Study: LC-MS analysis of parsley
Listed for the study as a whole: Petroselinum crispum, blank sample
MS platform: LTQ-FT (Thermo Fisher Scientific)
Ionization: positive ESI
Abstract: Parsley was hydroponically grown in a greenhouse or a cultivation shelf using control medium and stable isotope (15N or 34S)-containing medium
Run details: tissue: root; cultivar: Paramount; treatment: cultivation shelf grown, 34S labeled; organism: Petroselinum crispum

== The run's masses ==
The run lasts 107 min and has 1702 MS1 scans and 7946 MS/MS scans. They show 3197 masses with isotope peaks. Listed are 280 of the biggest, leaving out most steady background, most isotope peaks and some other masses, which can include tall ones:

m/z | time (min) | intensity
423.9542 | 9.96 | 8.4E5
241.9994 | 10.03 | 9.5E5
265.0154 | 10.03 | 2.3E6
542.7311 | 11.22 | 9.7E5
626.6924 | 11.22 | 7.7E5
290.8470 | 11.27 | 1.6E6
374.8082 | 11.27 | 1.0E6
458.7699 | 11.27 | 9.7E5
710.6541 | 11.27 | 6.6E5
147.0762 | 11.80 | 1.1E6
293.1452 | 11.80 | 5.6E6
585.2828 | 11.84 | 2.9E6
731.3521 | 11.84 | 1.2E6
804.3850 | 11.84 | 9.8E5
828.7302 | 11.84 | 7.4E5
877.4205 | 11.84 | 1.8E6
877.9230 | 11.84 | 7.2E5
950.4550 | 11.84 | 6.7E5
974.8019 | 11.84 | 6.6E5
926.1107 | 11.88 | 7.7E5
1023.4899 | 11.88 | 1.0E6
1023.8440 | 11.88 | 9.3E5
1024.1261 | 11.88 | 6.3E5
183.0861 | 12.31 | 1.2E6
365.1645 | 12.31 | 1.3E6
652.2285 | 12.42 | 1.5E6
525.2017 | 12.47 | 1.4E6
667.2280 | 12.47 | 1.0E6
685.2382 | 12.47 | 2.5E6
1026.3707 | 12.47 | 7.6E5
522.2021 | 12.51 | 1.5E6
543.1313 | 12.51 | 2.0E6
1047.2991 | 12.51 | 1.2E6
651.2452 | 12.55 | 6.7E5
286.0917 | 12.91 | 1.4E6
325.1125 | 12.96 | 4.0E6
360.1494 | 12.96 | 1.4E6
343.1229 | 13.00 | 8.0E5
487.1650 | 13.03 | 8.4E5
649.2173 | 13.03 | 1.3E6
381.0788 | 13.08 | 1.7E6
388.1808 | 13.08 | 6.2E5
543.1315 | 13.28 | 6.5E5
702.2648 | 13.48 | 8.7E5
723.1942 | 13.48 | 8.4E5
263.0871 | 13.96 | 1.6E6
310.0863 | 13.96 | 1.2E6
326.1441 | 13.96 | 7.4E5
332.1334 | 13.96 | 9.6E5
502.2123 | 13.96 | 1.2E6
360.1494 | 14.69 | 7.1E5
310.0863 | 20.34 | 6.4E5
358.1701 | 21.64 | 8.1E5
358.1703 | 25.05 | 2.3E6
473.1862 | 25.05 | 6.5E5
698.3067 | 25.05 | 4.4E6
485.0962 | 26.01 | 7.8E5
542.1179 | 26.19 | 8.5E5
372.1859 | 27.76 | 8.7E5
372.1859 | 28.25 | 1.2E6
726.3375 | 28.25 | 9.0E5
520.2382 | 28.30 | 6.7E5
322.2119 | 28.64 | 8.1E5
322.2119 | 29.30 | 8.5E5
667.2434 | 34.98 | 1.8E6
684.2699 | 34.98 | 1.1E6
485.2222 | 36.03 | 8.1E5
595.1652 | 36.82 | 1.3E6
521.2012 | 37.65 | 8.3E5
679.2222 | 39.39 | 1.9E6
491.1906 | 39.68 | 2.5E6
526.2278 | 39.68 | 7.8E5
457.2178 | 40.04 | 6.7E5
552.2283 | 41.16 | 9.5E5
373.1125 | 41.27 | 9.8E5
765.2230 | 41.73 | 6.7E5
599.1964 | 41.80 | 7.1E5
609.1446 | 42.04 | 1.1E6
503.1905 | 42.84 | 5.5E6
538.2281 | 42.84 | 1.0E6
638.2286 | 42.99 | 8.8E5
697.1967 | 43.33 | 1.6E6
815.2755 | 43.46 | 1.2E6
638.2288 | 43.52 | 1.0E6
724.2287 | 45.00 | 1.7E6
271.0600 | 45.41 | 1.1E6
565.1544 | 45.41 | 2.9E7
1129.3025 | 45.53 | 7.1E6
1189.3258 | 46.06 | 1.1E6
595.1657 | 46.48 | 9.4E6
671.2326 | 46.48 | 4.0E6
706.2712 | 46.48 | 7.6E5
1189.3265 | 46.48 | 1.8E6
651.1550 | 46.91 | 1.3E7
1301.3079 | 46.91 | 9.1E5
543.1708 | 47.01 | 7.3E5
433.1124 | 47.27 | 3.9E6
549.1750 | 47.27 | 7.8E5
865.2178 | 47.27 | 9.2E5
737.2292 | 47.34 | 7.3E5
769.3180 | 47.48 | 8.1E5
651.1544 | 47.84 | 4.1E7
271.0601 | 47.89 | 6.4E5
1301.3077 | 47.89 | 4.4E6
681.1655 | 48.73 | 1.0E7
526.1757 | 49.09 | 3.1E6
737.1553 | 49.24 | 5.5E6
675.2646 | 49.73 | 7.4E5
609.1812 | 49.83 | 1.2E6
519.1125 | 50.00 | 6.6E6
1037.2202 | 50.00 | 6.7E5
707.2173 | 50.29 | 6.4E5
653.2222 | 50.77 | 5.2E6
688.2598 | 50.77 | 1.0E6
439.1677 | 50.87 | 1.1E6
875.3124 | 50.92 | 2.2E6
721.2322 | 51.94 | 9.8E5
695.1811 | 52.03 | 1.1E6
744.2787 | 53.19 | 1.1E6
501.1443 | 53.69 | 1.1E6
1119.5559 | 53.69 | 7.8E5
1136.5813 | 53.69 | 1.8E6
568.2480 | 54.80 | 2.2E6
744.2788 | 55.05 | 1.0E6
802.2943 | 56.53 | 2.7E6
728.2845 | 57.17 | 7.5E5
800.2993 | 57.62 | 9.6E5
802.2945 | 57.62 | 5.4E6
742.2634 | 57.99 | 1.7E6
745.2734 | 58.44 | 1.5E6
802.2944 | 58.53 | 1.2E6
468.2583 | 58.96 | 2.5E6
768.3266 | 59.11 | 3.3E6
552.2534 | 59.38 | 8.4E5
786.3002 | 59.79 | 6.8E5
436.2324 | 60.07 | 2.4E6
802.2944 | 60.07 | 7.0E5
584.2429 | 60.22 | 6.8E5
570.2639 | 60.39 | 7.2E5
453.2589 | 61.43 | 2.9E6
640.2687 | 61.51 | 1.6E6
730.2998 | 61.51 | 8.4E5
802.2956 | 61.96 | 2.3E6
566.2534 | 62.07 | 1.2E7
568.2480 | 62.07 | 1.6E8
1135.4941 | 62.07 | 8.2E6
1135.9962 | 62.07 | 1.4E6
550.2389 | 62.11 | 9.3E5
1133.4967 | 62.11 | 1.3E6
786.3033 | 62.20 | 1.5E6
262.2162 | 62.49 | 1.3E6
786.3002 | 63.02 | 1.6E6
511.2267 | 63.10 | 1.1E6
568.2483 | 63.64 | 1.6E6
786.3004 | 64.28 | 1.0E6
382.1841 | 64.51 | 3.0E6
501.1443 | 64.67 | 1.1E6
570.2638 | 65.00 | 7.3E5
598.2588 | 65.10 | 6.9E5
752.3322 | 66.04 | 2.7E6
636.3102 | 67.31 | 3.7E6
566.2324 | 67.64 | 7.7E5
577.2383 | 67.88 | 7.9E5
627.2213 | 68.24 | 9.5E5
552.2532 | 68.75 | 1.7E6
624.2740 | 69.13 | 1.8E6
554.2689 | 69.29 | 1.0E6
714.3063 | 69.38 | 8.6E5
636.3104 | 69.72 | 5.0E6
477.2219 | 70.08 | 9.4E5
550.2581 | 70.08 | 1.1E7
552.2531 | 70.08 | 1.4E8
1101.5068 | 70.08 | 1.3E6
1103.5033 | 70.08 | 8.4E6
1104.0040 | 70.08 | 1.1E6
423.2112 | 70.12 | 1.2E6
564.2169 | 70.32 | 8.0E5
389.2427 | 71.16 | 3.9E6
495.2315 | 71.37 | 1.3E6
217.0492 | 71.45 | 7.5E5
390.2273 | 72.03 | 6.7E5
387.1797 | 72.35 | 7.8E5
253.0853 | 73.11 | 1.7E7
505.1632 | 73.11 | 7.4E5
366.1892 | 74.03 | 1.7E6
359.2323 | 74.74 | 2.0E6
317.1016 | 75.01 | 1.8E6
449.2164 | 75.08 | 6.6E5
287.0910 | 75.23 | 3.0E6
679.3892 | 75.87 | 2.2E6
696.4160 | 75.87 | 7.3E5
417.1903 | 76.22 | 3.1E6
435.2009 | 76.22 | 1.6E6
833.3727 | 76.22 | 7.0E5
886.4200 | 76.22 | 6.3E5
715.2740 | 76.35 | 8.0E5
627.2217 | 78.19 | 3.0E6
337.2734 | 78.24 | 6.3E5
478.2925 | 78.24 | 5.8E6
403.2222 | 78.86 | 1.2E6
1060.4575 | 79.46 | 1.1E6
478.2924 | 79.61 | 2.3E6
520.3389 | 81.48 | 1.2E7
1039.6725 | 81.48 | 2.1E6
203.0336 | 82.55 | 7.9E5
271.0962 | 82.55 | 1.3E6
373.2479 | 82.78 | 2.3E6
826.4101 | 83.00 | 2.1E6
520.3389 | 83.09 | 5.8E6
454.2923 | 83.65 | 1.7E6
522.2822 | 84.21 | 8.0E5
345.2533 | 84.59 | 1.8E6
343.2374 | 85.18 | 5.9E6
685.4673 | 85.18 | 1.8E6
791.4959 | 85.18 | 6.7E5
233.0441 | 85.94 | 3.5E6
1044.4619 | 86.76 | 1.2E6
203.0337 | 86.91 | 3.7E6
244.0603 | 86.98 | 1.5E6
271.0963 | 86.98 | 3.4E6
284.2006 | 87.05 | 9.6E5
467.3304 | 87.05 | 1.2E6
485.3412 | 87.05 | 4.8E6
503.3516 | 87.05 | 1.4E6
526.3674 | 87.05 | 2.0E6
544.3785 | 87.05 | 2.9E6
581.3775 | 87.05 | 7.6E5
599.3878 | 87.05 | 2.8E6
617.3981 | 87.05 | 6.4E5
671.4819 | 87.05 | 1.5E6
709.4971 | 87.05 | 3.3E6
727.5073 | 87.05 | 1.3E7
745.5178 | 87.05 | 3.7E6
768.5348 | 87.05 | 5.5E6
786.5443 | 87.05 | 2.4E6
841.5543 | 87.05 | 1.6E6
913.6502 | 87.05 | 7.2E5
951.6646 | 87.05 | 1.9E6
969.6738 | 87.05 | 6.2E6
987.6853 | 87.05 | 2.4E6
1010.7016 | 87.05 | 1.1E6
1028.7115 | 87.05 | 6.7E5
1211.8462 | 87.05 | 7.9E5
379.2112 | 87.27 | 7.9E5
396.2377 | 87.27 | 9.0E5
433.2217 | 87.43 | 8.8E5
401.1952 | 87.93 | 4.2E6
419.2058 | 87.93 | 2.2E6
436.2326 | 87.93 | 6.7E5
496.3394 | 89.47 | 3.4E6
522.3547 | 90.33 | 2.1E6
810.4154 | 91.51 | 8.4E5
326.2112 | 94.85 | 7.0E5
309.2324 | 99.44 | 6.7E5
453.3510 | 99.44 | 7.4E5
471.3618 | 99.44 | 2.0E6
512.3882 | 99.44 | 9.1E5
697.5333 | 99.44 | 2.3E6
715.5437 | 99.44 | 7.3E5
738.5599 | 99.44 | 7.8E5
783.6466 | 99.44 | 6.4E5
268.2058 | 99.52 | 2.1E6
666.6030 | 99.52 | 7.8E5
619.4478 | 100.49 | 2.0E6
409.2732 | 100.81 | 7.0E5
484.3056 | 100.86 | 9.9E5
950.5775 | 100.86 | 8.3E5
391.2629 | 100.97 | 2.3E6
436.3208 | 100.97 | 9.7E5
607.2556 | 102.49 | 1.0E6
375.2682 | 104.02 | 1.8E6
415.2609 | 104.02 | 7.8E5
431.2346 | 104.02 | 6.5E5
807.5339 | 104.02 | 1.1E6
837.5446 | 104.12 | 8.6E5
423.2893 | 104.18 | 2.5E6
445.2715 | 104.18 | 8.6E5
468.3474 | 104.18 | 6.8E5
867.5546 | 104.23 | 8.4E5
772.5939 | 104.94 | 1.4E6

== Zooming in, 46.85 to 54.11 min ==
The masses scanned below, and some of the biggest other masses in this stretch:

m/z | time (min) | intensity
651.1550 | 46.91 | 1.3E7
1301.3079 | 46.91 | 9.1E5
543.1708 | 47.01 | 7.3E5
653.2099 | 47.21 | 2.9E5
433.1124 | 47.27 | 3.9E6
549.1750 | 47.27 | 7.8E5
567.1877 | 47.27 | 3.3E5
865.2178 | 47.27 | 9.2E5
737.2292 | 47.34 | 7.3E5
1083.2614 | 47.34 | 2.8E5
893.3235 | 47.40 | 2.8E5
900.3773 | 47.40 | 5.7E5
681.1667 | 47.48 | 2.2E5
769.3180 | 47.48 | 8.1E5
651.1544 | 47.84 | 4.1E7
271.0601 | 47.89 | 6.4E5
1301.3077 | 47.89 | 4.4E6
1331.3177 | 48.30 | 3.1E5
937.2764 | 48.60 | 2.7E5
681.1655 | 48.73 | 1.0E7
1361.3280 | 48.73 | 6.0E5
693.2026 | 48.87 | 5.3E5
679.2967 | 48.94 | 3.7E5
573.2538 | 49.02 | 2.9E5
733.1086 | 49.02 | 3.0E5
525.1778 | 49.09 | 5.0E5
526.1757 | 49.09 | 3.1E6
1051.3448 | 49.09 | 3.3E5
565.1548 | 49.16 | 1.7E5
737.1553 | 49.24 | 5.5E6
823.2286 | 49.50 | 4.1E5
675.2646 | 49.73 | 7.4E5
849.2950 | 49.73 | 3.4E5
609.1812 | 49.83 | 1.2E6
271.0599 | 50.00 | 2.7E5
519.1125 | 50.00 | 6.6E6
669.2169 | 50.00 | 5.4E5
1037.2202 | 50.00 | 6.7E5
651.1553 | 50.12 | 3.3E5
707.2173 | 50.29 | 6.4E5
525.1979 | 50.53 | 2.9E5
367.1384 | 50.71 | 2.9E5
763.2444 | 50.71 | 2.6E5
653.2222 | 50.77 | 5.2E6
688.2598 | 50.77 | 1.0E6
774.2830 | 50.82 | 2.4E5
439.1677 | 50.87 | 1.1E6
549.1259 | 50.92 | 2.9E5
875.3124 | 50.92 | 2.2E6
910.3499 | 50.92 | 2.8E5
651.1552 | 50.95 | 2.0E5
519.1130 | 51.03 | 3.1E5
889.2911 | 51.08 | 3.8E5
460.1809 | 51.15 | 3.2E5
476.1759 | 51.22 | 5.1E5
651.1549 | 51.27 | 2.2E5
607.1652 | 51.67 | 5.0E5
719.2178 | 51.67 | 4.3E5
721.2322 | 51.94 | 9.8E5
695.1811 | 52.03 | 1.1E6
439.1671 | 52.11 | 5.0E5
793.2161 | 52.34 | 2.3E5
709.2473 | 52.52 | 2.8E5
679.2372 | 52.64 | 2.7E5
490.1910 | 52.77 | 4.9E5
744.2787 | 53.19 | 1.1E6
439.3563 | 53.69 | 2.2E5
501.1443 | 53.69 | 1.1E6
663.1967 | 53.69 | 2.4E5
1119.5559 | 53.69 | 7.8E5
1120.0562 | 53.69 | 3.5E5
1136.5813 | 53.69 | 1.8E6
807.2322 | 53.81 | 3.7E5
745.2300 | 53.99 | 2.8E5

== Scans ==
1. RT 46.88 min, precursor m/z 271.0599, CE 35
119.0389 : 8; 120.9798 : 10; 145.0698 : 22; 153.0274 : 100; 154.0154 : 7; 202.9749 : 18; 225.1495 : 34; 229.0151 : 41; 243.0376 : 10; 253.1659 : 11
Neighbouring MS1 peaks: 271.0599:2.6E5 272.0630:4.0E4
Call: Tentative composition C15H11O5+. May be an in-source fragment. Much of the strong signal is not assigned to this ion.

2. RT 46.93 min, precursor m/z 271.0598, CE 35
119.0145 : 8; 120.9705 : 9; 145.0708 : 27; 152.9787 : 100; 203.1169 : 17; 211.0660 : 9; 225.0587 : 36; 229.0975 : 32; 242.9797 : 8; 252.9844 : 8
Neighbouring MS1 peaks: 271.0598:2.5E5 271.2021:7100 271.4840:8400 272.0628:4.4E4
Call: Tentative composition C15H11O5+. May be an in-source fragment. Much of the strong signal is not assigned to this ion.

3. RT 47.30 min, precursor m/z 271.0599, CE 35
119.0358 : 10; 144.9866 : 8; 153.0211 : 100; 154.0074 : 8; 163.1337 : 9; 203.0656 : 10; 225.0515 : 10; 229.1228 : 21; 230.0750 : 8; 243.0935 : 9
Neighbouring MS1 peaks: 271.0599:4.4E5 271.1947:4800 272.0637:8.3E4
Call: Tentative composition C15H11O5+. Much of the strong signal is not assigned to this ion.

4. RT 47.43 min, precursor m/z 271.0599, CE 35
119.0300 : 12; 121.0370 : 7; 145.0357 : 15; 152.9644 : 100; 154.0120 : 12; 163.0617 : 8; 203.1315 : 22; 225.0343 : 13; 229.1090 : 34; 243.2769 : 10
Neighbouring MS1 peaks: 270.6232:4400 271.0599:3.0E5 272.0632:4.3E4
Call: Tentative composition C15H11O5+. A better scan would help confirm this. Much of the strong signal is not assigned to this ion.

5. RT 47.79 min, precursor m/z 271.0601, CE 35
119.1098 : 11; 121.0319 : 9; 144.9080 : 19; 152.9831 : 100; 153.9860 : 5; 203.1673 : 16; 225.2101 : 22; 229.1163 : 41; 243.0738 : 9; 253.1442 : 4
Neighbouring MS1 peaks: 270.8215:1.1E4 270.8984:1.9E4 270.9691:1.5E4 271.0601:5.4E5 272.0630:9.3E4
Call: Tentative composition C15H11O5+. A better scan would help confirm this.

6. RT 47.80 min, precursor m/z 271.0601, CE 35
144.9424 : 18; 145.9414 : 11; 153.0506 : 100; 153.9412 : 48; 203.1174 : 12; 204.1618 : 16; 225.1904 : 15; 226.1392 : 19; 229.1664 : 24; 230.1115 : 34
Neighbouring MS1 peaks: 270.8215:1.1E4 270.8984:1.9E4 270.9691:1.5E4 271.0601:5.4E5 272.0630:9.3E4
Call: Tentative composition C15H11O5+. A better scan would help confirm this.

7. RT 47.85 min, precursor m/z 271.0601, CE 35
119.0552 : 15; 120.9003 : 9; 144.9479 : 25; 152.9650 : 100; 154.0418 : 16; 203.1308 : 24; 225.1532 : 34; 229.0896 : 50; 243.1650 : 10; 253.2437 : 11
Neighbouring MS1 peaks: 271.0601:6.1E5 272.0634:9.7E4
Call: Tentative composition C15H11O5+. A better scan would help confirm this. Much of the strong signal is not assigned to this ion.

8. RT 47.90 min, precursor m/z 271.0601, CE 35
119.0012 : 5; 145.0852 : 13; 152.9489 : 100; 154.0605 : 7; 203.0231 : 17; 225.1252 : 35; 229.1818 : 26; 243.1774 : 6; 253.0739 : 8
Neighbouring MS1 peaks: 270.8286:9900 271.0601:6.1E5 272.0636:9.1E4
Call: Tentative composition C15H11O5+. A better scan would help confirm this. Much of the strong signal is not assigned to this ion.

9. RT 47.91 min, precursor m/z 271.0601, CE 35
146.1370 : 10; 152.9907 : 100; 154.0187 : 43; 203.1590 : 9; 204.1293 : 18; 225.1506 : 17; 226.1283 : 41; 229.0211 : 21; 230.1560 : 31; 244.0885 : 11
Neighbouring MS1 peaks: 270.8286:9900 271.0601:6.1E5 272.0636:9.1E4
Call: Tentative composition C15H11O5+. A better scan would help confirm this.

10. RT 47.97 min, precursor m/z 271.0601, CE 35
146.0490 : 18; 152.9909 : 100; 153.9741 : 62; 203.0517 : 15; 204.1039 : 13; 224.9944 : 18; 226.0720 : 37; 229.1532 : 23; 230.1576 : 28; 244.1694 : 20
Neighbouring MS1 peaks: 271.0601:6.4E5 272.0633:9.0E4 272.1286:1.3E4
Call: Tentative composition C15H11O5+. A better scan would help confirm this.

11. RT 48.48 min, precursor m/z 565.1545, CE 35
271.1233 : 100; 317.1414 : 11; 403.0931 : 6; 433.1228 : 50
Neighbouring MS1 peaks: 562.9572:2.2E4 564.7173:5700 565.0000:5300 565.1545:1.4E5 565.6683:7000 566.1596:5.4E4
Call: Tentative composition C26H29O14+. A better scan would help confirm this. Much of the strong signal is not assigned to this ion.

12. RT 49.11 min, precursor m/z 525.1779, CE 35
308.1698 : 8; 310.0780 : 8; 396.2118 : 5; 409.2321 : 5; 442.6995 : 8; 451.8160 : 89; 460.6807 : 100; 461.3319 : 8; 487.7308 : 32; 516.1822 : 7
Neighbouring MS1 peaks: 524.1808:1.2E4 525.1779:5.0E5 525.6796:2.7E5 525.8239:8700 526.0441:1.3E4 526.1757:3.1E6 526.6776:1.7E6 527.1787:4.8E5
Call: Reads as multiply charged ion. This ion alone may not settle the call.

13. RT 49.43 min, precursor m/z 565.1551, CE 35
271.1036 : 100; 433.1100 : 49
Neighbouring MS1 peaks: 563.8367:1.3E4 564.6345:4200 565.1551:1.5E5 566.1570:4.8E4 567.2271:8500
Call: Tentative composition C26H29O14+. A better scan would help confirm this.
Peak assignments: m/z 271.1036 C9H19O9+

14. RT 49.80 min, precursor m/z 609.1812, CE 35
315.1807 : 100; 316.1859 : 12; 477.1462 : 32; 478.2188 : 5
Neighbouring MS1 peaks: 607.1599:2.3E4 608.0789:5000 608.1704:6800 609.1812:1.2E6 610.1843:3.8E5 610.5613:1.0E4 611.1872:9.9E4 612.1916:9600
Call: Tentative composition C28H33O15+. A better scan would help confirm this.
Peak assignments: m/z 315.1807 C16H27O6+

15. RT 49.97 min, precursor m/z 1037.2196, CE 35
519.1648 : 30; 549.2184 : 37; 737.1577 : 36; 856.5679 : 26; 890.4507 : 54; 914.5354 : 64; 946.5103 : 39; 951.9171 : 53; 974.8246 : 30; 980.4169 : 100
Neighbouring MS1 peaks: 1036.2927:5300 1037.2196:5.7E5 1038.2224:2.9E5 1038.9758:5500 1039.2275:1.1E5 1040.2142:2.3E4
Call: Tentative composition C48H45O26+. Much of the strong signal is not assigned to this ion.

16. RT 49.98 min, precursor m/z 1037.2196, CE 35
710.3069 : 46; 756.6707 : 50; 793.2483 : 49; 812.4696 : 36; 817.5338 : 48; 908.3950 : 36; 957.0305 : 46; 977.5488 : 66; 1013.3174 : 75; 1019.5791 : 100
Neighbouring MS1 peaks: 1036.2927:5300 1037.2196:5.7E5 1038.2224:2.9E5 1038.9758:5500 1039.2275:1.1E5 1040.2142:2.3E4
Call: Tentative composition C48H45O26+. Much of the strong signal is not assigned to this ion.

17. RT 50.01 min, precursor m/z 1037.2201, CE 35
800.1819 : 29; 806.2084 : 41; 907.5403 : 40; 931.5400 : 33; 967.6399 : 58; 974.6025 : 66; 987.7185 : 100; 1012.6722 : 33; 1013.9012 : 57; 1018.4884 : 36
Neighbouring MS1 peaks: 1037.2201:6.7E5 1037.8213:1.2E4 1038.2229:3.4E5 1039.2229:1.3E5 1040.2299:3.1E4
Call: Tentative composition C48H45O26+. A better scan would help confirm this. Much of the strong signal is not assigned to this ion.

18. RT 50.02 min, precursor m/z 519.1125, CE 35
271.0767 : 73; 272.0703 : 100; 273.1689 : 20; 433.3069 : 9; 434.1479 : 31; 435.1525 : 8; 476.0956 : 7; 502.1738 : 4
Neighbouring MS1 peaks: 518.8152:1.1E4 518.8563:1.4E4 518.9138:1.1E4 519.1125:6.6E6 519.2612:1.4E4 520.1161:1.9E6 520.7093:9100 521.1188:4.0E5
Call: Tentative composition C24H23O13+. A better scan would help confirm this.

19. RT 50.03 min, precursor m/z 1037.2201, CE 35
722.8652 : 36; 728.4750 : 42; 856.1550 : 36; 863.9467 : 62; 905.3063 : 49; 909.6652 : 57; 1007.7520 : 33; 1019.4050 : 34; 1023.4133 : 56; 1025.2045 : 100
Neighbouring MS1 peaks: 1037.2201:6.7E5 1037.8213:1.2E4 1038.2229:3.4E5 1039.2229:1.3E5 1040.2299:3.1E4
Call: Tentative composition C48H45O26+. A better scan would help confirm this. Much of the strong signal is not assigned to this ion.

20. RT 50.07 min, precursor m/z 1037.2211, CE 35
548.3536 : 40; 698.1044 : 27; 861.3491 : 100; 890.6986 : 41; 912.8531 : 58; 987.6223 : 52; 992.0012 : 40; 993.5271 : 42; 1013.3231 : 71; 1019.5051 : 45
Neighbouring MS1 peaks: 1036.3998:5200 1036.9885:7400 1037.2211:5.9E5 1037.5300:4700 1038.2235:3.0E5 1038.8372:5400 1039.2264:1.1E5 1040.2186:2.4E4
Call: Tentative composition C48H45O26+. A better scan would help confirm this. Much of the strong signal is not assigned to this ion.

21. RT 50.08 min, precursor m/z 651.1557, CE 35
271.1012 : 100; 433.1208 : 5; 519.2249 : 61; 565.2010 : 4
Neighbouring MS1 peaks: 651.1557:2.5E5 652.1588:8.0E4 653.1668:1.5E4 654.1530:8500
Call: Composition C29H31O17+; not identified further. A better scan would help confirm this.
Peak assignments: m/z 271.1012 C9H19O9+

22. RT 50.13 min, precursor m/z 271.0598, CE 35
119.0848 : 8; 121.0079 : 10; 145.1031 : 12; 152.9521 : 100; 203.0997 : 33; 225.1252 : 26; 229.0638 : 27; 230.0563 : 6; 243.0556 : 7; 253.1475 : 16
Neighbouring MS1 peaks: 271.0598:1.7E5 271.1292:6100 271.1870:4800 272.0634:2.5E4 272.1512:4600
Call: Tentative composition C15H11O5+. May be an in-source fragment. Much of the strong signal is not assigned to this ion.

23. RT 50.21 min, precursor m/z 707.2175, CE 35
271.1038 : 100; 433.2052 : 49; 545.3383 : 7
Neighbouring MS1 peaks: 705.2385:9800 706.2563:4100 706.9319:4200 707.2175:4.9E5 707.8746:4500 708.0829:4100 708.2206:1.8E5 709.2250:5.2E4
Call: Tentative composition C33H39O17+. A better scan would help confirm this.

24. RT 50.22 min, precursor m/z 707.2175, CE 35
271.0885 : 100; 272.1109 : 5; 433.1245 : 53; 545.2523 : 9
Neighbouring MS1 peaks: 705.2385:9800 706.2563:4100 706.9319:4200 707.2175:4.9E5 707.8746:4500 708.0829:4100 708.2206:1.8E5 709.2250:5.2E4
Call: Tentative composition C33H39O17+. A better scan would help confirm this. Much of the strong signal is not assigned to this ion.

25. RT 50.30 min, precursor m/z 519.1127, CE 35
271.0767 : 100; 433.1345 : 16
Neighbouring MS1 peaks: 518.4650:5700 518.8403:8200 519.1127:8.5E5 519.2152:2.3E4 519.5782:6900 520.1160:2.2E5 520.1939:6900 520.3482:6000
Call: Tentative composition C24H23O13+. A better scan would help confirm this.
Structure candidates, most likely first: O=C(O)CC(=O)OCC1OC(Oc2cc(O)c3c(=O)cc(-c4ccc(O)cc4)oc3c2)C(O)C(O)C1O as [M+H]+: 0.13; Malonylgenistin, O=C(O)CC(=O)OCC1OC(Oc2cc(O)c3c(=O)c(-c4ccc(O)cc4)coc3c2)C(O)C(O)C1O as [M+H]+: 0.07; Pelargonidin 3-O-(6-O-malonyl-glucoside), O=C(O)CC(=O)OCC1OC(Oc2cc3c(O)cc(O)cc3[o+]c2-c2ccc(O)cc2)C(O)C(O)C1O as [M]+: 0.07; something else: 0.73
Peak assignments: m/z 271.0767 C19H11O2+

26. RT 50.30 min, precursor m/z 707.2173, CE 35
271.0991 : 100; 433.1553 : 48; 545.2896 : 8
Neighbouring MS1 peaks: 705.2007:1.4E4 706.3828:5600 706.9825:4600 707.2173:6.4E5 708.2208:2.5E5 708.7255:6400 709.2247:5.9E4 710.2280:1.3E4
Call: Tentative composition C33H39O17+. A better scan would help confirm this.

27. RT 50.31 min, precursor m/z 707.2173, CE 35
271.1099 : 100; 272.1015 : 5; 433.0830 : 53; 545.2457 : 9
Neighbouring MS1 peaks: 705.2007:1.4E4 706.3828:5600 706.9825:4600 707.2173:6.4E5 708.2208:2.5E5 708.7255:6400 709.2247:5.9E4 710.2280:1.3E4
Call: Tentative composition C33H39O17+. A better scan would help confirm this.

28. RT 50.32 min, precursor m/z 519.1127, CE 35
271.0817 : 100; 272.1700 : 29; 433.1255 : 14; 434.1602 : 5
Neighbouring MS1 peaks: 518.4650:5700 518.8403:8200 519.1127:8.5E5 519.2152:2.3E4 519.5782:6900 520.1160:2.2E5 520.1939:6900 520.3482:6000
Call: Tentative composition C24H23O13+. A better scan would help confirm this.
Structure candidates, most likely first: O=C(O)CC(=O)OCC1OC(Oc2cc(O)c3c(=O)cc(-c4ccc(O)cc4)oc3c2)C(O)C(O)C1O as [M+H]+: 0.13; Malonylgenistin, O=C(O)CC(=O)OCC1OC(Oc2cc(O)c3c(=O)c(-c4ccc(O)cc4)coc3c2)C(O)C(O)C1O as [M+H]+: 0.07; Pelargonidin 3-O-(6-O-malonyl-glucoside), O=C(O)CC(=O)OCC1OC(Oc2cc3c(O)cc(O)cc3[o+]c2-c2ccc(O)cc2)C(O)C(O)C1O as [M]+: 0.07; something else: 0.73
Peak assignments: m/z 271.0817 C12H15O7+

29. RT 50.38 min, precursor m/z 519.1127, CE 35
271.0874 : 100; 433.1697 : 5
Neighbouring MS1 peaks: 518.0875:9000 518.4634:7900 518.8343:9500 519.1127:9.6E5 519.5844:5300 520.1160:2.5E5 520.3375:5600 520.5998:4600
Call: Tentative composition C24H23O13+. A better scan would help confirm this. Much of the strong signal is not assigned to this ion.

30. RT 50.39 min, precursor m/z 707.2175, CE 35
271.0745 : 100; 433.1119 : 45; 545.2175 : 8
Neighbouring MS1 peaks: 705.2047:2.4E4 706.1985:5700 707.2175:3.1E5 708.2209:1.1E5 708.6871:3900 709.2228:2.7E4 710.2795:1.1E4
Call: Tentative composition C33H39O17+. A better scan would help confirm this.
Peak assignments: m/z 271.0745 C19H11O2+; m/z 433.1119 C21H21O10+

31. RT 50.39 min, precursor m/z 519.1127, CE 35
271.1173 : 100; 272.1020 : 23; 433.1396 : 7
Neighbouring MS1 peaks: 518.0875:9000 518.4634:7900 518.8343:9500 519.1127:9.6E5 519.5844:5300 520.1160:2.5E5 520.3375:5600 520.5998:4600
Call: Tentative composition C24H23O13+. A better scan would help confirm this.

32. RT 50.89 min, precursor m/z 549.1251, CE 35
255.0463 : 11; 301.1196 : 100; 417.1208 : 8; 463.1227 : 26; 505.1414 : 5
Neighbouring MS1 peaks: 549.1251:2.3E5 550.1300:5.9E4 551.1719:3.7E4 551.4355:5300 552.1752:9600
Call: Tentative composition C25H25O14+. A better scan would help confirm this.

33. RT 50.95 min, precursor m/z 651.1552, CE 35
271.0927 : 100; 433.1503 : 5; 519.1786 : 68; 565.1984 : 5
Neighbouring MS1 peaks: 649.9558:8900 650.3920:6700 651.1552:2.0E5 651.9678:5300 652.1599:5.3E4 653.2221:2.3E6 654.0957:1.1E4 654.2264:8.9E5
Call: Composition C29H31O17+; not identified further. A better scan would help confirm this. Much of the strong signal is not assigned to this ion.

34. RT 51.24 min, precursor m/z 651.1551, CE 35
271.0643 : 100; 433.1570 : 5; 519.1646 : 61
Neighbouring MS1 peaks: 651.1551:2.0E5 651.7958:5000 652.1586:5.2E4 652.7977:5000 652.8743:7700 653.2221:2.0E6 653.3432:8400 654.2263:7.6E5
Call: Composition C29H31O17+; not identified further. A better scan would help confirm this.

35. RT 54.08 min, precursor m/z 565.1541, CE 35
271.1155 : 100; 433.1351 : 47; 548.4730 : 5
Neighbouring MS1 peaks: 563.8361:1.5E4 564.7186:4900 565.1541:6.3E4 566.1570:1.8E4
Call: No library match. Tentative formulas, best first: C24H30NaO14+ 0.23.

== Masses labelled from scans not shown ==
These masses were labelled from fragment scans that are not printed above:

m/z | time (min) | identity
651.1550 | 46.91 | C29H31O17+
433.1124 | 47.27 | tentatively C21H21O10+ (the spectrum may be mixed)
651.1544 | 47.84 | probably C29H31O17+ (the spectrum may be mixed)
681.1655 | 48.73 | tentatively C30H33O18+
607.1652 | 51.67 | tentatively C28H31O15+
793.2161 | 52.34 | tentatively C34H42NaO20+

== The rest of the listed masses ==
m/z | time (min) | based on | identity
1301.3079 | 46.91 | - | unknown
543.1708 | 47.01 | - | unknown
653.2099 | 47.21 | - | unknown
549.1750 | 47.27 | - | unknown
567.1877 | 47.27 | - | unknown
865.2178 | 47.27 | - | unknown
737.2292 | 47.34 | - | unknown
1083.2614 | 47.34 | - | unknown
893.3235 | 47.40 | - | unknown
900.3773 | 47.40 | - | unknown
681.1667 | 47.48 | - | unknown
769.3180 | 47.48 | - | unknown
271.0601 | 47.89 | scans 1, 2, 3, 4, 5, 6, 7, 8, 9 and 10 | tentatively C15H11O5+ (the spectrum may be mixed)
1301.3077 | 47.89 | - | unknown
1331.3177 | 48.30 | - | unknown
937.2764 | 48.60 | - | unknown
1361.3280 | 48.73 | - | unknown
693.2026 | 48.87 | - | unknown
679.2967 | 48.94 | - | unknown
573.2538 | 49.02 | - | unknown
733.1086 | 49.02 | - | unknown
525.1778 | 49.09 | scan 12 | probably a multiply charged ion
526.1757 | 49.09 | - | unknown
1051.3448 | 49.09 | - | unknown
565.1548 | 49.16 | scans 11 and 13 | tentatively C26H29O14+ (the spectrum may be mixed)
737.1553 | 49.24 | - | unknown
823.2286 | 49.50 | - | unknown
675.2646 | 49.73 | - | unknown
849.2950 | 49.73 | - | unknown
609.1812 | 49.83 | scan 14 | tentatively C28H33O15+
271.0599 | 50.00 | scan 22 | tentatively C15H11O5+ (the spectrum may be mixed)
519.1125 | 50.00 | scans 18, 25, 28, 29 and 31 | tentatively C24H23O13+
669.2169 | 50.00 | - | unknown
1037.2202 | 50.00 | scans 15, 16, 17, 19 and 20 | tentatively C48H45O26+ (the spectrum may be mixed)
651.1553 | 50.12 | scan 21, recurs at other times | probably C29H31O17+ (perhaps background, or a peak's tail)
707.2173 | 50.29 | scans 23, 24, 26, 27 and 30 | tentatively C33H39O17+
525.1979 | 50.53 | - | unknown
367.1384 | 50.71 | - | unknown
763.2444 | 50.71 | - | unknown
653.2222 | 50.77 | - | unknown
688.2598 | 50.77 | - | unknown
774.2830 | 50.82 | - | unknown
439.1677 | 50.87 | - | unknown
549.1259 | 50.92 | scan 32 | tentatively C25H25O14+
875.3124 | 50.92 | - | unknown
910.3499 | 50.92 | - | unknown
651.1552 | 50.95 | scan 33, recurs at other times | probably C29H31O17+ (the spectrum may be mixed) (perhaps background, or a peak's tail)
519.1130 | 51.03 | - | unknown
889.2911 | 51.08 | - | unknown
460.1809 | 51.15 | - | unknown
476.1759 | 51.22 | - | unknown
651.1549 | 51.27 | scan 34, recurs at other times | probably C29H31O17+ (perhaps background, or a peak's tail)
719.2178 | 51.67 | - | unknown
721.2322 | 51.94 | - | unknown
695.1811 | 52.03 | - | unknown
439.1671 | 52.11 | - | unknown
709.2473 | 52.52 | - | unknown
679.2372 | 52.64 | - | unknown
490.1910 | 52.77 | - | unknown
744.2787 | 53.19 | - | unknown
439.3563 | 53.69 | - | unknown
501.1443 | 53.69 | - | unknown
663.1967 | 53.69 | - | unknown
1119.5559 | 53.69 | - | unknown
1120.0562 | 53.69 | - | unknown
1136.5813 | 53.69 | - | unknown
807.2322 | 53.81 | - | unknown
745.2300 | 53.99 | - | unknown